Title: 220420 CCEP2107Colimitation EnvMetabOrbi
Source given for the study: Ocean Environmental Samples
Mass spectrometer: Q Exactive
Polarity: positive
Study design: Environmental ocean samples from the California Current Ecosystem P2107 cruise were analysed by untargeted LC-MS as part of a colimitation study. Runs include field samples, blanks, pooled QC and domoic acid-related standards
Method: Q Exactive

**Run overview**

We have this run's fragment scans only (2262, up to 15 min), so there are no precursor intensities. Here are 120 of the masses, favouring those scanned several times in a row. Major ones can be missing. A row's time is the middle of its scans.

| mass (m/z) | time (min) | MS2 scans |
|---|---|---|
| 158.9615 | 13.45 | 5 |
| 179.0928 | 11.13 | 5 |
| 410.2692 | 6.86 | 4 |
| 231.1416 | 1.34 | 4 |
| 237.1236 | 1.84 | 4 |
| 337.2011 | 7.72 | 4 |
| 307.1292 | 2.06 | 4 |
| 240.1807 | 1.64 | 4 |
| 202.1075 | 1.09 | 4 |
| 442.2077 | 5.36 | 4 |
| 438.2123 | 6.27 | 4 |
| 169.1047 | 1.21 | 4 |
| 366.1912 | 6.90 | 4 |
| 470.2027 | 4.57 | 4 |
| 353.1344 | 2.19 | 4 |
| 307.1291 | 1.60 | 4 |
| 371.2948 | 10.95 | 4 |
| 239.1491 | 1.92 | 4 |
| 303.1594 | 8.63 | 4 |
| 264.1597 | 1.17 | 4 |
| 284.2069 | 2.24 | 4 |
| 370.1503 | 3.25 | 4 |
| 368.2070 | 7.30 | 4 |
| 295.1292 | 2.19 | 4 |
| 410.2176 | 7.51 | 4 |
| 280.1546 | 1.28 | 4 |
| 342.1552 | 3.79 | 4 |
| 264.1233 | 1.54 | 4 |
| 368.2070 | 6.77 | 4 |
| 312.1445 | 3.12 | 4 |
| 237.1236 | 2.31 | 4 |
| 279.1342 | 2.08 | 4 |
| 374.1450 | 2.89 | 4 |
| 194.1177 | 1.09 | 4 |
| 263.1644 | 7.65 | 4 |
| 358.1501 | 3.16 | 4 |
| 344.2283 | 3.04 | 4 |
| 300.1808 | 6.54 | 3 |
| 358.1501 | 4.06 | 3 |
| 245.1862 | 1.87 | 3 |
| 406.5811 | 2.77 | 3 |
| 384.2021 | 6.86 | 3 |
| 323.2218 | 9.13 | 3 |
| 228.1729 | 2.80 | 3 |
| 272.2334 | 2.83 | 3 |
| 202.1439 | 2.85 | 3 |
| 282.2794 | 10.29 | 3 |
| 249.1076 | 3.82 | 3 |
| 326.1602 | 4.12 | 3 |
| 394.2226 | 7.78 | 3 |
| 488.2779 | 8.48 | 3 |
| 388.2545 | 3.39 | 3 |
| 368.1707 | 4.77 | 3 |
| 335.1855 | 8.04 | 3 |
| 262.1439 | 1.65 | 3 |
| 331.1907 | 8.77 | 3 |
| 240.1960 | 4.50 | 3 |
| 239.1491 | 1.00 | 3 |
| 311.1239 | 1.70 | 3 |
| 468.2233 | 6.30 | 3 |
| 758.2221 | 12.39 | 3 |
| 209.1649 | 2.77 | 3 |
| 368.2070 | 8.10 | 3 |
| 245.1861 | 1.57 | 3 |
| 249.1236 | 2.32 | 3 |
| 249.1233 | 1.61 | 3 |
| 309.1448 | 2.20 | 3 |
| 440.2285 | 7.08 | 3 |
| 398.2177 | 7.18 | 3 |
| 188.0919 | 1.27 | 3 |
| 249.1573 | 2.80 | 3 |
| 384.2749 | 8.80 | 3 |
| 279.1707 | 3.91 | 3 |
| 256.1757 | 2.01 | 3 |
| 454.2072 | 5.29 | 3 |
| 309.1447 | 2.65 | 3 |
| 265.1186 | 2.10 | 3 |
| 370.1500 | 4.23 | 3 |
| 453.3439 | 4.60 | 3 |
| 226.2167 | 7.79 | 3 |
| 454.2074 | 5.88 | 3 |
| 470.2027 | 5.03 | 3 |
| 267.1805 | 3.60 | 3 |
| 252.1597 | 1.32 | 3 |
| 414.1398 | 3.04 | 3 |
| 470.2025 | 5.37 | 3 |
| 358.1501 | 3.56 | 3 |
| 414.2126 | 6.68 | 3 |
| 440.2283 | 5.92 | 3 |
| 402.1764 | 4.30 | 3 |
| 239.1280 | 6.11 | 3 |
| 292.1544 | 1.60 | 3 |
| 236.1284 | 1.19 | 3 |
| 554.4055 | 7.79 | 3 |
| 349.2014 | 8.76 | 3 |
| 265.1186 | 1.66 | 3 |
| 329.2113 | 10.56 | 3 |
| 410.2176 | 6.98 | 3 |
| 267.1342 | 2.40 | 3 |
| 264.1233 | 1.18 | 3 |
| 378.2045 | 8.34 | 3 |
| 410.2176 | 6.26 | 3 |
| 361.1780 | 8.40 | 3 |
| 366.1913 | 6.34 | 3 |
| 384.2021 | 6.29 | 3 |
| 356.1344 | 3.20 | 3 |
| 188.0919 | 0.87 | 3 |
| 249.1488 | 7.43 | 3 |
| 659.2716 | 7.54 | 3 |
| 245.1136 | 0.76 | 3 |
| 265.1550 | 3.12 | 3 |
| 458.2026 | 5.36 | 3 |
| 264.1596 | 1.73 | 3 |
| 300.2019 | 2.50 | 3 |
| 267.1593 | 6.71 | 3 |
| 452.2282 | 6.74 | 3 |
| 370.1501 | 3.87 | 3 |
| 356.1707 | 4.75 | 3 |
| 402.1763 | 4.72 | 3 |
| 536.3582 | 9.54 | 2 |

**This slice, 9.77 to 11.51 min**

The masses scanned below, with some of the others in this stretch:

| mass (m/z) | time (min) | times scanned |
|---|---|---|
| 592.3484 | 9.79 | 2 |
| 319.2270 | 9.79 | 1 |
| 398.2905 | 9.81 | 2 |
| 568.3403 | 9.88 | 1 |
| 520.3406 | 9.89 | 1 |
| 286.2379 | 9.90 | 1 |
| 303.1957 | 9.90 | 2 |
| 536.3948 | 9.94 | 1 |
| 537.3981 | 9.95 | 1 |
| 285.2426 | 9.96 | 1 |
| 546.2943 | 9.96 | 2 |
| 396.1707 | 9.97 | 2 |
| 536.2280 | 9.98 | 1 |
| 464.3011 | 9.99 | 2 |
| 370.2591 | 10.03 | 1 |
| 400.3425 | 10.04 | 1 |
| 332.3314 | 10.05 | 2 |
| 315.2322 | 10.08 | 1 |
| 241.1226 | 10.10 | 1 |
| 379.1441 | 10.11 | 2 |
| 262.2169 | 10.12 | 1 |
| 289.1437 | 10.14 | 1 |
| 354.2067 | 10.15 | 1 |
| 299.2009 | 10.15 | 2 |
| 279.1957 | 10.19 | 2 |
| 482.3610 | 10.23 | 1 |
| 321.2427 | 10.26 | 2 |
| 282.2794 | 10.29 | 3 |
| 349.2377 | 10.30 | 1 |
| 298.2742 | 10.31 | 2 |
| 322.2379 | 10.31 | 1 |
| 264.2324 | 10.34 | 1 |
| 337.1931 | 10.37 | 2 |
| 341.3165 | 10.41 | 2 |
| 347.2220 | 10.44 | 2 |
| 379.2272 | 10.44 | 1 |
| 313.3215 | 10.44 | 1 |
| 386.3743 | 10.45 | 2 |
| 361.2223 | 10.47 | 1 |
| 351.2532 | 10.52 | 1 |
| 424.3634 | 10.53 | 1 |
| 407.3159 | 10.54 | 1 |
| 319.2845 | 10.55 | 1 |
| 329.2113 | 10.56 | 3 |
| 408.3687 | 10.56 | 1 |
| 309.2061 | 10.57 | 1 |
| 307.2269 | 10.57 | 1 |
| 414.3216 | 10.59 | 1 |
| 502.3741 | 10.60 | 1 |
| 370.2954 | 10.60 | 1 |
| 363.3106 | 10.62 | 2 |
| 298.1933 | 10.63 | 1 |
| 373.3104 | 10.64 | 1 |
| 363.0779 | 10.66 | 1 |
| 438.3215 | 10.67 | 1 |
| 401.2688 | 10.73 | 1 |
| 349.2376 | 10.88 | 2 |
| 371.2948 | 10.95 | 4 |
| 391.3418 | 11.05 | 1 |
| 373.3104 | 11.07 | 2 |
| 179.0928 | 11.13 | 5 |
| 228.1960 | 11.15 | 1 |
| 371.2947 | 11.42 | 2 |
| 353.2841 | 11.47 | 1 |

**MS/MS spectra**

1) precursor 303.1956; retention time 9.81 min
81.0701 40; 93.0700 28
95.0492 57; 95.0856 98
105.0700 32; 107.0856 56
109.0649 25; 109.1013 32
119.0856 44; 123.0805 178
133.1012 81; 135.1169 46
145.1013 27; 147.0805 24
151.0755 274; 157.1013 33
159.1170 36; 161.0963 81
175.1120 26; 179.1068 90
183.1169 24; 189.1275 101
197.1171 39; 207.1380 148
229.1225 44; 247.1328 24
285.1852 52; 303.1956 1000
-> Ion formula C19H27O3+; adduct and structure open. (p = 1.00).
Assigned peaks: 81.0701 C6H9+; 93.0700 C7H9+; 95.0492 C6H7O+; 95.0856 C7H11+; 105.0700 C8H9+; 107.0856 C8H11+; 109.0649 C7H9O+; 109.1013 C8H13+; 119.0856 C9H11+; 123.0805 C8H11O+; 135.1169 C10H15+; 147.0805 C10H11O+; 151.0755 C9H11O2+; 157.1013 C12H13+; 159.1170 C12H15+; 161.0963 C11H13O+; 175.1120 C12H15O+; 179.1068 C11H15O2+; 183.1169 C14H15+; 189.1275 C13H17O+; 197.1171 C11H17O3+; 207.1380 C13H19O2+ loss of C6H8O; 229.1225 C15H17O2+ loss of C4H10O; 247.1328 C15H19O3+ loss of C4H8; 285.1852 C19H25O2+ loss of H2O; 303.1956 C19H27O3+ precursor

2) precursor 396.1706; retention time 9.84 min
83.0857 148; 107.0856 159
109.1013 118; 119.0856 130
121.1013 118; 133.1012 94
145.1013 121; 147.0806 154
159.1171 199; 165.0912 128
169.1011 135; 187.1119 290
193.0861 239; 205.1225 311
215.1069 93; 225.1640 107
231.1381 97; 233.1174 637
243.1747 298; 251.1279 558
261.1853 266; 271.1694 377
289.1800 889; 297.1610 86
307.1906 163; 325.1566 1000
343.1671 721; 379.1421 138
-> Ion formula C18H32Cl2NO4+; adduct and structure open. (p = 0.91).
Assigned peaks: 83.0857 C6H11+; 107.0856 C8H11+; 109.1013 C8H13+; 119.0856 C9H11+; 121.1013 C9H13+; 147.0806 C10H11O+; 159.1171 C12H15+; 165.0912 C10H13O2+; 169.1011 C13H13+; 187.1119 C13H15O+; 193.0861 C11H13O3+; 205.1225 C13H17O2+; 225.1640 C17H21+; 243.1747 C17H23O+; 261.1853 C17H25O2+; 297.1610 C17H26ClO2+

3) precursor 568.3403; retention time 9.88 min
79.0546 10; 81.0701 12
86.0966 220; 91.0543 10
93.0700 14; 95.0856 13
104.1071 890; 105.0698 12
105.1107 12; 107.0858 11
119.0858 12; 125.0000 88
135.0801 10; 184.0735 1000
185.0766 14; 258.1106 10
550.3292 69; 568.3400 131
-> Fragments are those of a lysophosphatidylcholine. Mass fits LPC 22:6, C30H50NO7P, as [M+H]+. The chain is known only by its carbons and double bonds.
Assigned peaks: 86.0966 C5H12N+; 104.1071 C5H14NO+; 125.0000 C2H6O4P+; 184.0735 C5H15NO4P+; 550.3292 C30H49NO6P+ loss of H2O; 568.3400 C30H51NO7P+ precursor

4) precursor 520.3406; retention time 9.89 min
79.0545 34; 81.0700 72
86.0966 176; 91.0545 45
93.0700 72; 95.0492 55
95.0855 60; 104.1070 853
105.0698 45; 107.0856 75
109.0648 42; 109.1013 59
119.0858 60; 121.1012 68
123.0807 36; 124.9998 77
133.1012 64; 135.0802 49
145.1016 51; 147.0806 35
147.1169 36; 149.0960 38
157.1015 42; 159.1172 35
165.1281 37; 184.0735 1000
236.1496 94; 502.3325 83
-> Lipid: LPC 18:2 (C26H50NO7P, [M+H]+).
Assigned peaks: 81.0700 C6H9+; 86.0966 C5H12N+; 91.0545 C7H7+; 93.0700 C7H9+; 95.0492 C6H7O+; 95.0855 C7H11+; 104.1070 C5H14NO+; 105.0698 C8H9+; 107.0856 C8H11+; 109.0648 C7H9O+; 109.1013 C8H13+; 119.0858 C9H11+; 121.1012 C9H13+; 124.9998 C2H6O4P+; 135.0802 C9H11O+; 157.1015 C12H13+; 184.0735 C5H15NO4P+

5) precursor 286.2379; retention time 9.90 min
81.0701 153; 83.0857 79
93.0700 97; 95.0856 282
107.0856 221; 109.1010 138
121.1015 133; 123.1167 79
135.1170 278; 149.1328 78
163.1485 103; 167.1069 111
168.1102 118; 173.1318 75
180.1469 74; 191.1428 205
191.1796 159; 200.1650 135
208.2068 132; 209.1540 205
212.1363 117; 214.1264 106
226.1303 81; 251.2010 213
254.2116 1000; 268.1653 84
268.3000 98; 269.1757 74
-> Ion formula C16H32NO3+; adduct and structure open. (p = 1.00).
Assigned peaks: 81.0701 C6H9+; 83.0857 C6H11+; 93.0700 C7H9+; 95.0856 C7H11+; 107.0856 C8H11+; 109.1010 C8H13+; 121.1015 C9H13+; 123.1167 C9H15+; 135.1170 C10H15+; 149.1328 C11H17+; 173.1318 C13H17+; 191.1428 C13H19O+; 191.1796 C14H23+; 200.1650 C11H22NO2+ loss of C5H10O; 208.2068 C14H26N+ loss of C2H6O3; 209.1540 C13H21O2+; 251.2010 C16H27O2+ loss of H2O + NH3; 254.2116 C15H28NO2+ loss of CH4O

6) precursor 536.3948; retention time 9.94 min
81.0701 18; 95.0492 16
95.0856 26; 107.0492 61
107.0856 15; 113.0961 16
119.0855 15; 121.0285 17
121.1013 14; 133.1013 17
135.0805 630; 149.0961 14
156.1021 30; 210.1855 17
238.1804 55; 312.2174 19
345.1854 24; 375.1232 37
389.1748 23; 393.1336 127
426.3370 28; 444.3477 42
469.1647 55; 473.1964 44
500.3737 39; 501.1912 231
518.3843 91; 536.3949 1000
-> Ion formula C31H54NO6+; adduct and structure open. (p = 0.91).
Assigned peaks: 95.0856 C7H11+; 107.0492 C7H7O+; 135.0805 C9H11O+; 156.1021 C8H14NO2+; 238.1804 C14H24NO2+; 426.3370 C28H44NO2+; 444.3477 C28H46NO3+ loss of C3H8O3; 500.3737 C31H50NO4+ loss of 2 H2O; 518.3843 C31H52NO5+ loss of H2O; 536.3949 C31H54NO6+ precursor

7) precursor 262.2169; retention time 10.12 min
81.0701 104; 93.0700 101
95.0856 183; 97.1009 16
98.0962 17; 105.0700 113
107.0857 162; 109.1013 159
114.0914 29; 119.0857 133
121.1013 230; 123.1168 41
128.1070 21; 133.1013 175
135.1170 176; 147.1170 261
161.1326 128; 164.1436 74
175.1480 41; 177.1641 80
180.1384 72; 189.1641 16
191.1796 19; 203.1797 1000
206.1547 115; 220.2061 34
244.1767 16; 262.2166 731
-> Ion formula C17H28NO+; adduct and structure open. (p = 0.98).
Assigned peaks: 81.0701 C6H9+; 93.0700 C7H9+; 95.0856 C7H11+; 105.0700 C8H9+; 107.0857 C8H11+; 109.1013 C8H13+; 119.0857 C9H11+; 121.1013 C9H13+; 123.1168 C9H15+; 135.1170 C10H15+; 147.1170 C11H15+; 161.1326 C12H17+; 164.1436 C11H18N+ loss of C6H10O; 175.1480 C13H19+ loss of C4H9NO; 177.1641 C13H21+ loss of C4H7NO; 180.1384 C11H18NO+ loss of C6H10; 203.1797 C15H23+ loss of C2H5NO; 206.1547 C13H20NO+ loss of C4H8; 262.2166 C17H28NO+ precursor

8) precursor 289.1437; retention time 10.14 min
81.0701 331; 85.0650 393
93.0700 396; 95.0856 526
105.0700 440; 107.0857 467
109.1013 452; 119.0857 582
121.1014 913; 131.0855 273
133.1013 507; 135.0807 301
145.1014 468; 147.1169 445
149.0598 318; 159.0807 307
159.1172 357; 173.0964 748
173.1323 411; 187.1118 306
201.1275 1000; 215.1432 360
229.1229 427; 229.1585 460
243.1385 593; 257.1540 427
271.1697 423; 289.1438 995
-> Ion formula C17H21O4+; adduct and structure open. (p = 0.99).
Assigned peaks: 81.0701 C6H9+; 85.0650 C5H9O+; 93.0700 C7H9+; 95.0856 C7H11+; 105.0700 C8H9+; 107.0857 C8H11+; 109.1013 C8H13+; 119.0857 C9H11+; 121.1014 C9H13+; 131.0855 C10H11+; 135.0807 C9H11O+; 147.1169 C11H15+; 149.0598 C9H9O2+; 159.0807 C11H11O+; 159.1172 C12H15+; 173.0964 C12H13O+; 173.1323 C13H17+; 187.1118 C13H15O+; 201.1275 C14H17O+ loss of C3H4O3; 215.1432 C15H19O+ loss of C2H2O3; 229.1229 C15H17O2+ loss of C2H4O2; 243.1385 C16H19O2+ loss of CH2O2; 289.1438 C17H21O4+ precursor

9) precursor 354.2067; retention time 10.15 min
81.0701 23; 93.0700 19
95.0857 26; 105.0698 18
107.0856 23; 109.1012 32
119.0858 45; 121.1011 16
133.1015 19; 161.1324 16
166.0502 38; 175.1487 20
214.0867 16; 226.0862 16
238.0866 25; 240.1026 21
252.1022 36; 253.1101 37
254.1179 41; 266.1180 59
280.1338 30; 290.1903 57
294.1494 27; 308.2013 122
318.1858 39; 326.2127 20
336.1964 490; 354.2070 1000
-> Ion formula C22H28NO3+; adduct and structure open. (p = 1.00).
Assigned peaks: 81.0701 C6H9+; 95.0857 C7H11+; 107.0856 C8H11+; 109.1012 C8H13+; 119.0858 C9H11+; 166.0502 C8H8NO3+; 175.1487 C13H19+; 238.0866 C15H12NO2+; 240.1026 C15H14NO2+; 252.1022 C16H14NO2+; 254.1179 C16H16NO2+; 266.1180 C17H16NO2+ loss of C5H12O; 280.1338 C18H18NO2+ loss of C4H10O; 290.1903 C21H24N+ loss of CH2O2 + H2O; 294.1494 C19H20NO2+ loss of C3H8O; 308.2013 C21H26NO+ loss of CH2O2; 318.1858 C22H24NO+ loss of 2 H2O; 326.2127 C21H28NO2+ loss of CO; 336.1964 C22H26NO2+ loss of H2O; 354.2070 C22H28NO3+ precursor

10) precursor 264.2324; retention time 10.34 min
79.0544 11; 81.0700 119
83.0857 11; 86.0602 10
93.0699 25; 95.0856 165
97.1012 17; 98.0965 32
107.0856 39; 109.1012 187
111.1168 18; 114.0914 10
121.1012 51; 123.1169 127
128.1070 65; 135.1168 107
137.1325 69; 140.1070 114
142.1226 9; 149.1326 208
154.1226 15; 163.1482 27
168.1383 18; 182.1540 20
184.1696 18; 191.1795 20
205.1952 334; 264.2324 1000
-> C17H30NO+; most likely C17H29NO as [M+H]+. No structure assigned. (p = 0.92). Class: Prenol lipids.
Assigned peaks: 81.0700 C6H9+; 93.0699 C7H9+; 95.0856 C7H11+; 97.1012 C7H13+; 98.0965 C6H12N+; 107.0856 C8H11+; 109.1012 C8H13+; 111.1168 C8H15+; 121.1012 C9H13+; 123.1169 C9H15+; 128.1070 C7H14NO+; 135.1168 C10H15+; 137.1325 C10H17+; 140.1070 C8H14NO+; 149.1326 C11H17+; 154.1226 C9H16NO+; 163.1482 C12H19+; 168.1383 C10H18NO+ loss of C7H12; 182.1540 C11H20NO+ loss of C6H10; 184.1696 C11H22NO+ loss of C6H8; 191.1795 C14H23+ loss of C3H7NO; 205.1952 C15H25+ loss of C2H5NO; 264.2324 C17H30NO+ precursor
Ranked candidates for C17H29NO [M+H]+: 36% N-[(2E,6E)-3,7,11-trimethyldodeca-2,6,10-trienyl]acetamide, CC(=O)NCC=C(C)CCC=C(C)CCC=C(C)C; 64% none of these

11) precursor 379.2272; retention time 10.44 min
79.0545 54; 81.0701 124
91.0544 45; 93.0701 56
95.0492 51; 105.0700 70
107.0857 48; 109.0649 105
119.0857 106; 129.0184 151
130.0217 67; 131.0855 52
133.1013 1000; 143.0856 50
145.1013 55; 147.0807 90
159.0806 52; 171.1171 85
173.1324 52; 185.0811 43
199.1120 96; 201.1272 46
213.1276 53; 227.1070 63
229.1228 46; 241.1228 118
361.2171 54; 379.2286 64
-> Best ion formula, uncertain: C25H31O3+. (p = 0.59).
Assigned peaks: 79.0545 C6H7+; 81.0701 C6H9+; 91.0544 C7H7+; 93.0701 C7H9+; 95.0492 C6H7O+; 105.0700 C8H9+; 107.0857 C8H11+; 109.0649 C7H9O+; 119.0857 C9H11+; 131.0855 C10H11+; 143.0856 C11H11+; 147.0807 C10H11O+; 159.0806 C11H11O+; 171.1171 C13H15+; 173.1324 C13H17+; 199.1120 C14H15O+; 201.1272 C14H17O+; 213.1276 C15H17O+; 227.1070 C15H15O2+; 229.1228 C15H17O2+; 241.1228 C16H17O2+; 361.2171 C25H29O2+ loss of H2O; 379.2286 C25H31O3+ precursor

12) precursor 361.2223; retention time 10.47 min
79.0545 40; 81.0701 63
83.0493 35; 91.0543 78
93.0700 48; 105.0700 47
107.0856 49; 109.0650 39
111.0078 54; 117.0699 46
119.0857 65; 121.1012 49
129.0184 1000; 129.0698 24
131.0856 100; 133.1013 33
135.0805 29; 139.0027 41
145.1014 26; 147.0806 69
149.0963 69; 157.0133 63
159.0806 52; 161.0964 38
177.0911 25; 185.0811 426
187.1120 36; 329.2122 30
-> Tentatively Tributyl citrate, CCCCOC(=O)CC(O)(CC(=O)OCCCC)C(=O)OCCCC or a related isomer (C18H32O7, [M+H]+). (p = 0.68).
Assigned peaks: 79.0545 C6H7+; 81.0701 C6H9+; 91.0543 C7H7+; 93.0700 C7H9+; 105.0700 C8H9+; 107.0856 C8H11+; 111.0078 C5H3O3+; 117.0699 C9H9+; 119.0857 C9H11+; 121.1012 C9H13+; 129.0184 C5H5O4+; 131.0856 C10H11+; 147.0806 C10H11O+; 149.0963 C10H13O+; 157.0133 C6H5O5+; 159.0806 C11H11O+; 185.0811 C9H13O4+

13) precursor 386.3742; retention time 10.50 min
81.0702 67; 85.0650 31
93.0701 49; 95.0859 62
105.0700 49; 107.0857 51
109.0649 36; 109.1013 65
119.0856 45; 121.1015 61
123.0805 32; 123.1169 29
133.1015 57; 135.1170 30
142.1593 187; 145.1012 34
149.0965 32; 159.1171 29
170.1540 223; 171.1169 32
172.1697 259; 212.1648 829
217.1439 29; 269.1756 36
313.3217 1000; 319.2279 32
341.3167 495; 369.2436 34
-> Best ion formula, uncertain: C22H48N3O2+. (p = 0.85).
Assigned peaks: 81.0702 C6H9+; 93.0701 C7H9+; 95.0859 C7H11+; 105.0700 C8H9+; 107.0857 C8H11+; 109.1013 C8H13+; 119.0856 C9H11+; 121.1015 C9H13+; 142.1593 C9H20N+; 170.1540 C10H20NO+; 172.1697 C10H22NO+; 212.1648 C12H22NO2+; 313.3217 C19H41N2O+ loss of C3H7NO; 341.3167 C20H41N2O2+ loss of C2H7N

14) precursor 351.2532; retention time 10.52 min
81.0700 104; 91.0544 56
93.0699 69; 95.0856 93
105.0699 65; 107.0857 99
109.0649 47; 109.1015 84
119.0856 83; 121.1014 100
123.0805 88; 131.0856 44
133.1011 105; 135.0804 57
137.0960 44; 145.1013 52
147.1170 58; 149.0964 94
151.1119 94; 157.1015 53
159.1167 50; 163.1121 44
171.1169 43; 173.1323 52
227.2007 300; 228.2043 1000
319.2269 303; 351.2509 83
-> C21H35O4+; most likely C21H34O4 as [M+H]+. No structure assigned.

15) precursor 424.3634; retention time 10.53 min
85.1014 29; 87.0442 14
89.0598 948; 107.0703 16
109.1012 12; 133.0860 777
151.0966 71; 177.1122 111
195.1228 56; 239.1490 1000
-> [M+NH4]+ of C22H46O6; probably Laureth-5, CCCCCCCCCCCCOCCOCCOCCOCCOCCO or a near isomer. (p = 0.78). Class: Organooxygen compounds.
Assigned peaks: 151.0966 C6H15O4+; 195.1228 C8H19O5+; 239.1490 C10H23O6+
Ranked candidates for C22H46O6 [M+NH4]+: 49% Laureth-5, CCCCCCCCCCCCOCCOCCOCCOCCOCCO; 17% CCCCCCCCCCC(C)OCCOCCOCCOCCOCCO; 9% CCCCCCCCCC(CC)OCCOCCOCCOCCOCCO; 4% CCCCCCCC(CCCC)OCCOCCOCCOCCOCCO; 21% none of these

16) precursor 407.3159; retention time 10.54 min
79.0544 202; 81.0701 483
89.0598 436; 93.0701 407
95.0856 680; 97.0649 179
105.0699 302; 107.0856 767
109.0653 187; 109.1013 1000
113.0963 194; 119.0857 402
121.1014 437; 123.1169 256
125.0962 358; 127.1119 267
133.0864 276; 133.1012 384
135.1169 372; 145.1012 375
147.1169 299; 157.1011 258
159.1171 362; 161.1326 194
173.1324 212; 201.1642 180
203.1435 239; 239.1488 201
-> C25H43O4+; most likely C25H42O4 as [M+H]+. No structure assigned. (p = 0.83).
Assigned peaks: 79.0544 C6H7+; 81.0701 C6H9+; 93.0701 C7H9+; 95.0856 C7H11+; 97.0649 C6H9O+; 105.0699 C8H9+; 107.0856 C8H11+; 109.0653 C7H9O+; 109.1013 C8H13+; 113.0963 C7H13O+; 119.0857 C9H11+; 121.1014 C9H13+; 123.1169 C9H15+; 125.0962 C8H13O+; 127.1119 C8H15O+; 135.1169 C10H15+; 147.1169 C11H15+; 157.1011 C12H13+; 159.1171 C12H15+; 161.1326 C12H17+; 173.1324 C13H17+; 201.1642 C15H21+; 203.1435 C14H19O+

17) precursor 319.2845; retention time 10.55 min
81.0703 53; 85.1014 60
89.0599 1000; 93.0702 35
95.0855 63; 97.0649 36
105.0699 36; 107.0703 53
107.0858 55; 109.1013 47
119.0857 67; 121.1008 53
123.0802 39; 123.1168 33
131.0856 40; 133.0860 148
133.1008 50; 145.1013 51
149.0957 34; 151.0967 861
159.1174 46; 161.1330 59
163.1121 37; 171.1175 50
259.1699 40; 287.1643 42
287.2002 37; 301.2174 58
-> Tentatively Triethylene Glycol Monododecyl Ether, CCCCCCCCCCCCOCCOCCOCCO or a related isomer (C18H38O4, [M+H]+). (p = 0.58).
Assigned peaks: 81.0703 C6H9+; 85.1014 C6H13+; 95.0855 C7H11+; 107.0703 C4H11O3+; 107.0858 C8H11+; 109.1013 C8H13+; 119.0857 C9H11+; 121.1008 C9H13+; 151.0967 C6H15O4+; 161.1330 C12H17+

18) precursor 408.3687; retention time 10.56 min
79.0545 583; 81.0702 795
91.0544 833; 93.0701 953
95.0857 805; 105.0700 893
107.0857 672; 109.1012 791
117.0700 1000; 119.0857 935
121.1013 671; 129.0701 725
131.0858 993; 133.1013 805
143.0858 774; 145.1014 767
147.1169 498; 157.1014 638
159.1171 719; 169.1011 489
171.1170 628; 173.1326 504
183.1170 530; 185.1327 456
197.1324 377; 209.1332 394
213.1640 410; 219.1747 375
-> C22H50NO5+; most likely C22H46O5 as [M+NH4]+. No structure assigned. A better scan would help confirm this. (p = 0.76).
Assigned peaks: 79.0545 C6H7+; 81.0702 C6H9+; 91.0544 C7H7+; 93.0701 C7H9+; 95.0857 C7H11+; 105.0700 C8H9+; 107.0857 C8H11+; 109.1012 C8H13+; 117.0700 C9H9+; 119.0857 C9H11+; 121.1013 C9H13+; 131.0858 C10H11+; 147.1169 C11H15+; 159.1171 C12H15+; 173.1326 C13H17+; 219.1747 C15H23O+
Ranked candidates for C22H46O5 [M+NH4]+: 34% 2-[2-[2-(2-tetradecoxyethoxy)ethoxy]ethoxy]ethanol, CCCCCCCCCCCCCCOCCOCCOCCOCCO; 66% none of these

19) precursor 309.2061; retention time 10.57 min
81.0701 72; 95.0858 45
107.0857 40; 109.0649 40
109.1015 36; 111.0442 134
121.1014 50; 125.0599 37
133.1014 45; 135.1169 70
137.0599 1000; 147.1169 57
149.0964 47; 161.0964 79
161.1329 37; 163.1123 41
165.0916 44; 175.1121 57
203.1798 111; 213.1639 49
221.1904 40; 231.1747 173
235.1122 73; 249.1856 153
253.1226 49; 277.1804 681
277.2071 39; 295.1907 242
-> C18H29O4+; most likely C18H28O4 as [M+H]+. No structure assigned. (p = 0.80).
Assigned peaks: 81.0701 C6H9+; 95.0858 C7H11+; 107.0857 C8H11+; 109.0649 C7H9O+; 111.0442 C6H7O2+; 121.1014 C9H13+; 135.1169 C10H15+; 137.0599 C8H9O2+; 147.1169 C11H15+; 149.0964 C10H13O+; 161.0964 C11H13O+; 163.1123 C11H15O+; 165.0916 C10H13O2+; 175.1121 C12H15O+; 203.1798 C15H23+; 213.1639 C16H21+; 231.1747 C16H23O+ loss of C2H6O3; 249.1856 C16H25O2+ loss of C2H4O2; 277.1804 C17H25O3+ loss of CH4O; 295.1907 C17H27O4+ loss of CH2

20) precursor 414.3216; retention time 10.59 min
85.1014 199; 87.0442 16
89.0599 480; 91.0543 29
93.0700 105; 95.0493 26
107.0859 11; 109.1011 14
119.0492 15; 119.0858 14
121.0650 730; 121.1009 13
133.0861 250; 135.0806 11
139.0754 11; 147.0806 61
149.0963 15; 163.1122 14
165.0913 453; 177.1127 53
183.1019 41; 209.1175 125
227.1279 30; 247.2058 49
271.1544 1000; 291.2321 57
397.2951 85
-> C23H44NO5+; most likely C23H40O5 as [M+NH4]+. No structure assigned. (p = 1.00).
Assigned peaks: 85.1014 C6H13+; 93.0700 C7H9+; 121.0650 C8H9O+; 147.0806 C10H11O+; 165.0913 C10H13O2+; 183.1019 C10H15O3+; 209.1175 C12H17O3+; 271.1544 C14H23O5+; 397.2951 C23H41O5+ loss of NH3

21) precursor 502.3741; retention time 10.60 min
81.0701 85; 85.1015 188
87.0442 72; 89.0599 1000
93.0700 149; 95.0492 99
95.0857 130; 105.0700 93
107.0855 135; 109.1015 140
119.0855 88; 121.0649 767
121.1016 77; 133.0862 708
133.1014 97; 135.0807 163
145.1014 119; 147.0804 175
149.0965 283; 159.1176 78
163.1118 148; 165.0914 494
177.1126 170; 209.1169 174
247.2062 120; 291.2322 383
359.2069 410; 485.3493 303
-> Ion formula C27H52NO7+; adduct and structure open. (p = 1.00). Class: Benzene and substituted derivatives.
Assigned peaks: 81.0701 C6H9+; 85.1015 C6H13+; 87.0442 C4H7O2+; 93.0700 C7H9+; 95.0492 C6H7O+; 95.0857 C7H11+; 105.0700 C8H9+; 107.0855 C8H11+; 109.1015 C8H13+; 119.0855 C9H11+; 121.0649 C8H9O+; 121.1016 C9H13+; 135.0807 C9H11O+; 147.0804 C10H11O+; 149.0965 C10H13O+; 159.1176 C12H15+; 163.1118 C11H15O+; 165.0914 C10H13O2+; 209.1169 C12H17O3+; 247.2062 C17H27O+; 359.2069 C18H31O7+; 485.3493 C27H49O7+ loss of NH3

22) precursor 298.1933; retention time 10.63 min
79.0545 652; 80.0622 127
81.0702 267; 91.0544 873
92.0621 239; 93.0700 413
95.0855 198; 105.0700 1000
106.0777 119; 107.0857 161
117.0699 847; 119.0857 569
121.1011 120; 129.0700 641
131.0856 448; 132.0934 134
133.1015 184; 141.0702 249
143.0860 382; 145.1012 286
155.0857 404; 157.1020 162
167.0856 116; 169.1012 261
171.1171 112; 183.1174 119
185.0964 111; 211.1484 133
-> Small ions: 171.1171 C13H15+, 169.1012 C13H13+, 155.0857 C12H11+, 143.0860 C11H11+, 141.0702 C11H9+, 131.0856 C10H11+, 129.0700 C10H9+, 121.1011 C9H13+, 119.0857 C9H11+, 117.0699 C9H9+, 107.0857 C8H11+, 105.0700 C8H9+, 95.0855 C7H11+, 93.0700 C7H9+, 91.0544 C7H7+, 81.0702 C6H9+, 79.0545 C6H7+. Commonly read as 91.0544 (benzyl or tropylium), though other structures fit. Candidate ion formulas, none certain: C16H29NO2P+, score 0.16.

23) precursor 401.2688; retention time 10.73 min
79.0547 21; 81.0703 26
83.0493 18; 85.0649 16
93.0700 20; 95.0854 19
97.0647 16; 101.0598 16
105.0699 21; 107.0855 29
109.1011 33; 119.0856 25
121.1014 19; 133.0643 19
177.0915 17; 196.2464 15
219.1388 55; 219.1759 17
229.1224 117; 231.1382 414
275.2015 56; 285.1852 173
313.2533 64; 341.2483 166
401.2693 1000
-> Ion formula C25H37O4+; adduct and structure open. (p = 1.00).
Assigned peaks: 79.0547 C6H7+; 81.0703 C6H9+; 83.0493 C5H7O+; 93.0700 C7H9+; 95.0854 C7H11+; 105.0699 C8H9+; 107.0855 C8H11+; 109.1011 C8H13+; 119.0856 C9H11+; 121.1014 C9H13+; 133.0643 C9H9O+; 177.0915 C11H13O2+; 219.1388 C14H19O2+; 229.1224 C15H17O2+; 231.1382 C15H19O2+; 275.2015 C18H27O2+; 285.1852 C19H25O2+; 313.2533 C22H33O+ loss of C3H4O3; 341.2483 C23H33O2+ loss of C2H4O2; 401.2693 C25H37O4+ precursor

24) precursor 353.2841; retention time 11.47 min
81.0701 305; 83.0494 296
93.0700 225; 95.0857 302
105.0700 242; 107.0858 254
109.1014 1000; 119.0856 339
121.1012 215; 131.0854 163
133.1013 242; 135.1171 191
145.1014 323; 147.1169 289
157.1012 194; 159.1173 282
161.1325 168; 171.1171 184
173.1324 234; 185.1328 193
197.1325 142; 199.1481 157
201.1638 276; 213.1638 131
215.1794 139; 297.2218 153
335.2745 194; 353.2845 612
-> Ion formula C25H37O+; adduct and structure open. (p = 0.98). Class: Prenol lipids. A better scan would help confirm this.
Assigned peaks: 81.0701 C6H9+; 83.0494 C5H7O+; 93.0700 C7H9+; 95.0857 C7H11+; 105.0700 C8H9+; 107.0858 C8H11+; 109.1014 C8H13+; 119.0856 C9H11+; 121.1012 C9H13+; 131.0854 C10H11+; 135.1171 C10H15+; 147.1169 C11H15+; 157.1012 C12H13+; 159.1173 C12H15+; 161.1325 C12H17+; 171.1171 C13H15+; 173.1324 C13H17+; 185.1328 C14H17+; 197.1325 C15H17+; 199.1481 C15H19+; 201.1638 C15H21+; 213.1638 C16H21+; 215.1794 C16H23+; 297.2218 C21H29O+ loss of C4H8; 335.2745 C25H35+ loss of H2O; 353.2845 C25H37O+ precursor

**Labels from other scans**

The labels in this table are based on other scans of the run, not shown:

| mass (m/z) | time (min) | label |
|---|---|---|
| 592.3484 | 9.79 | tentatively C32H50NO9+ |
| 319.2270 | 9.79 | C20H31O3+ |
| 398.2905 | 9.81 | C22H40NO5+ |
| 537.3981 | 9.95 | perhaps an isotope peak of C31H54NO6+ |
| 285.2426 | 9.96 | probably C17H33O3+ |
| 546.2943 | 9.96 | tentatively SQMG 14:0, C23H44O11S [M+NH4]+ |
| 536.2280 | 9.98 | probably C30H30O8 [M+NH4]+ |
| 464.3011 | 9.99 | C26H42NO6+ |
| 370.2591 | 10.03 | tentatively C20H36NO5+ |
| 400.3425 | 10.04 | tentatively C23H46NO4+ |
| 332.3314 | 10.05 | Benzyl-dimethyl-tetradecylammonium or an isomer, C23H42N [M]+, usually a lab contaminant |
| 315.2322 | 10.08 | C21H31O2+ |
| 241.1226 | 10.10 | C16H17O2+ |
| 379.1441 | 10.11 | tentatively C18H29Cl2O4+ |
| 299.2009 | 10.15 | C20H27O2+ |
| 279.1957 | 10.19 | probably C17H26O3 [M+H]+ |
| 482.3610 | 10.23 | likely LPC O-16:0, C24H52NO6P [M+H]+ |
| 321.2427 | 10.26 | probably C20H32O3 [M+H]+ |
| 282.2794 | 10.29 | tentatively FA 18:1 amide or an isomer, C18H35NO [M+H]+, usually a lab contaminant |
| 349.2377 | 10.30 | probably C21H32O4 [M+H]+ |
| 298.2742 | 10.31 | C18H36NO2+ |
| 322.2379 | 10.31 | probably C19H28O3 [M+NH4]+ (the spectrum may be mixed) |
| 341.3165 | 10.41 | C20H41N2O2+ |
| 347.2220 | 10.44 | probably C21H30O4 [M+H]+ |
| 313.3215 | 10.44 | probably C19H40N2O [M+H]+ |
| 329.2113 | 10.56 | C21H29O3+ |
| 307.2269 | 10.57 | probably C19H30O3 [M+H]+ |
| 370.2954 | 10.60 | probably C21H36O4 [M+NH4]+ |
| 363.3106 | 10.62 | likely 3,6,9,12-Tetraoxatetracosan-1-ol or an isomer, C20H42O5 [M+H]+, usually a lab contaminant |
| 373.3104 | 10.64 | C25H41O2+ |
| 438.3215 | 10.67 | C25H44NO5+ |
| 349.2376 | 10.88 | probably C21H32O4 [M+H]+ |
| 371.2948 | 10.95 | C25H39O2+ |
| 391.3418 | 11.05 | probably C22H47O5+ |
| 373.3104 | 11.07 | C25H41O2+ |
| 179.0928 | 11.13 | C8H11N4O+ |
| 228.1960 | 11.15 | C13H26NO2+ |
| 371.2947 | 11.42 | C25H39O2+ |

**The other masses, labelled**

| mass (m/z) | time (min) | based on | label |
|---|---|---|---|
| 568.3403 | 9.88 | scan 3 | LPC 22:6, C30H50NO7P [M+H]+ |
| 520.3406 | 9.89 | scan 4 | LPC 18:2, C26H50NO7P [M+H]+ |
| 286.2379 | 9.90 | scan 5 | C16H32NO3+ |
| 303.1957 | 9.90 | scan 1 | C19H27O3+ |
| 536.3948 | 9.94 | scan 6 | C31H54NO6+ |
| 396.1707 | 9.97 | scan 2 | C18H32Cl2NO4+ |
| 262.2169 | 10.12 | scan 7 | C17H28NO+ |
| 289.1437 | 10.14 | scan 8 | C17H21O4+ |
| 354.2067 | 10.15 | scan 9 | C22H28NO3+ |
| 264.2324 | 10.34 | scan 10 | probably C17H29NO [M+H]+ |
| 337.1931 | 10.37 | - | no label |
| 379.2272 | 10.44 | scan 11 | tentatively C25H31O3+ |
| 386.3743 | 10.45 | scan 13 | tentatively C22H48N3O2+ |
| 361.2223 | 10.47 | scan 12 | tentatively Tributyl citrate or an isomer, C18H32O7 [M+H]+, usually a lab contaminant |
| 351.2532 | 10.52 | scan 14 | probably C21H34O4 [M+H]+ |
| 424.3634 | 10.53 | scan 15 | likely Laureth-5 or an isomer, C22H46O6 [M+NH4]+, usually a lab contaminant |
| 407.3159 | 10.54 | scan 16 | probably C25H42O4 [M+H]+ |
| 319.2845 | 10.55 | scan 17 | tentatively Triethylene Glycol Monododecyl Ether or an isomer, C18H38O4 [M+H]+, usually a lab contaminant |
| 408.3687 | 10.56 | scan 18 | probably C22H46O5 [M+NH4]+ |
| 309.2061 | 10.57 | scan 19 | probably C18H28O4 [M+H]+ |
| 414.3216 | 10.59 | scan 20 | probably C23H40O5 [M+NH4]+ |
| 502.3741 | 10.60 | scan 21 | C27H52NO7+ |
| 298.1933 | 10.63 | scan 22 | no label |
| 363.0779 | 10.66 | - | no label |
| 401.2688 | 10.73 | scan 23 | C25H37O4+ |
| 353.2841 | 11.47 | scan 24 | probably C25H37O+ |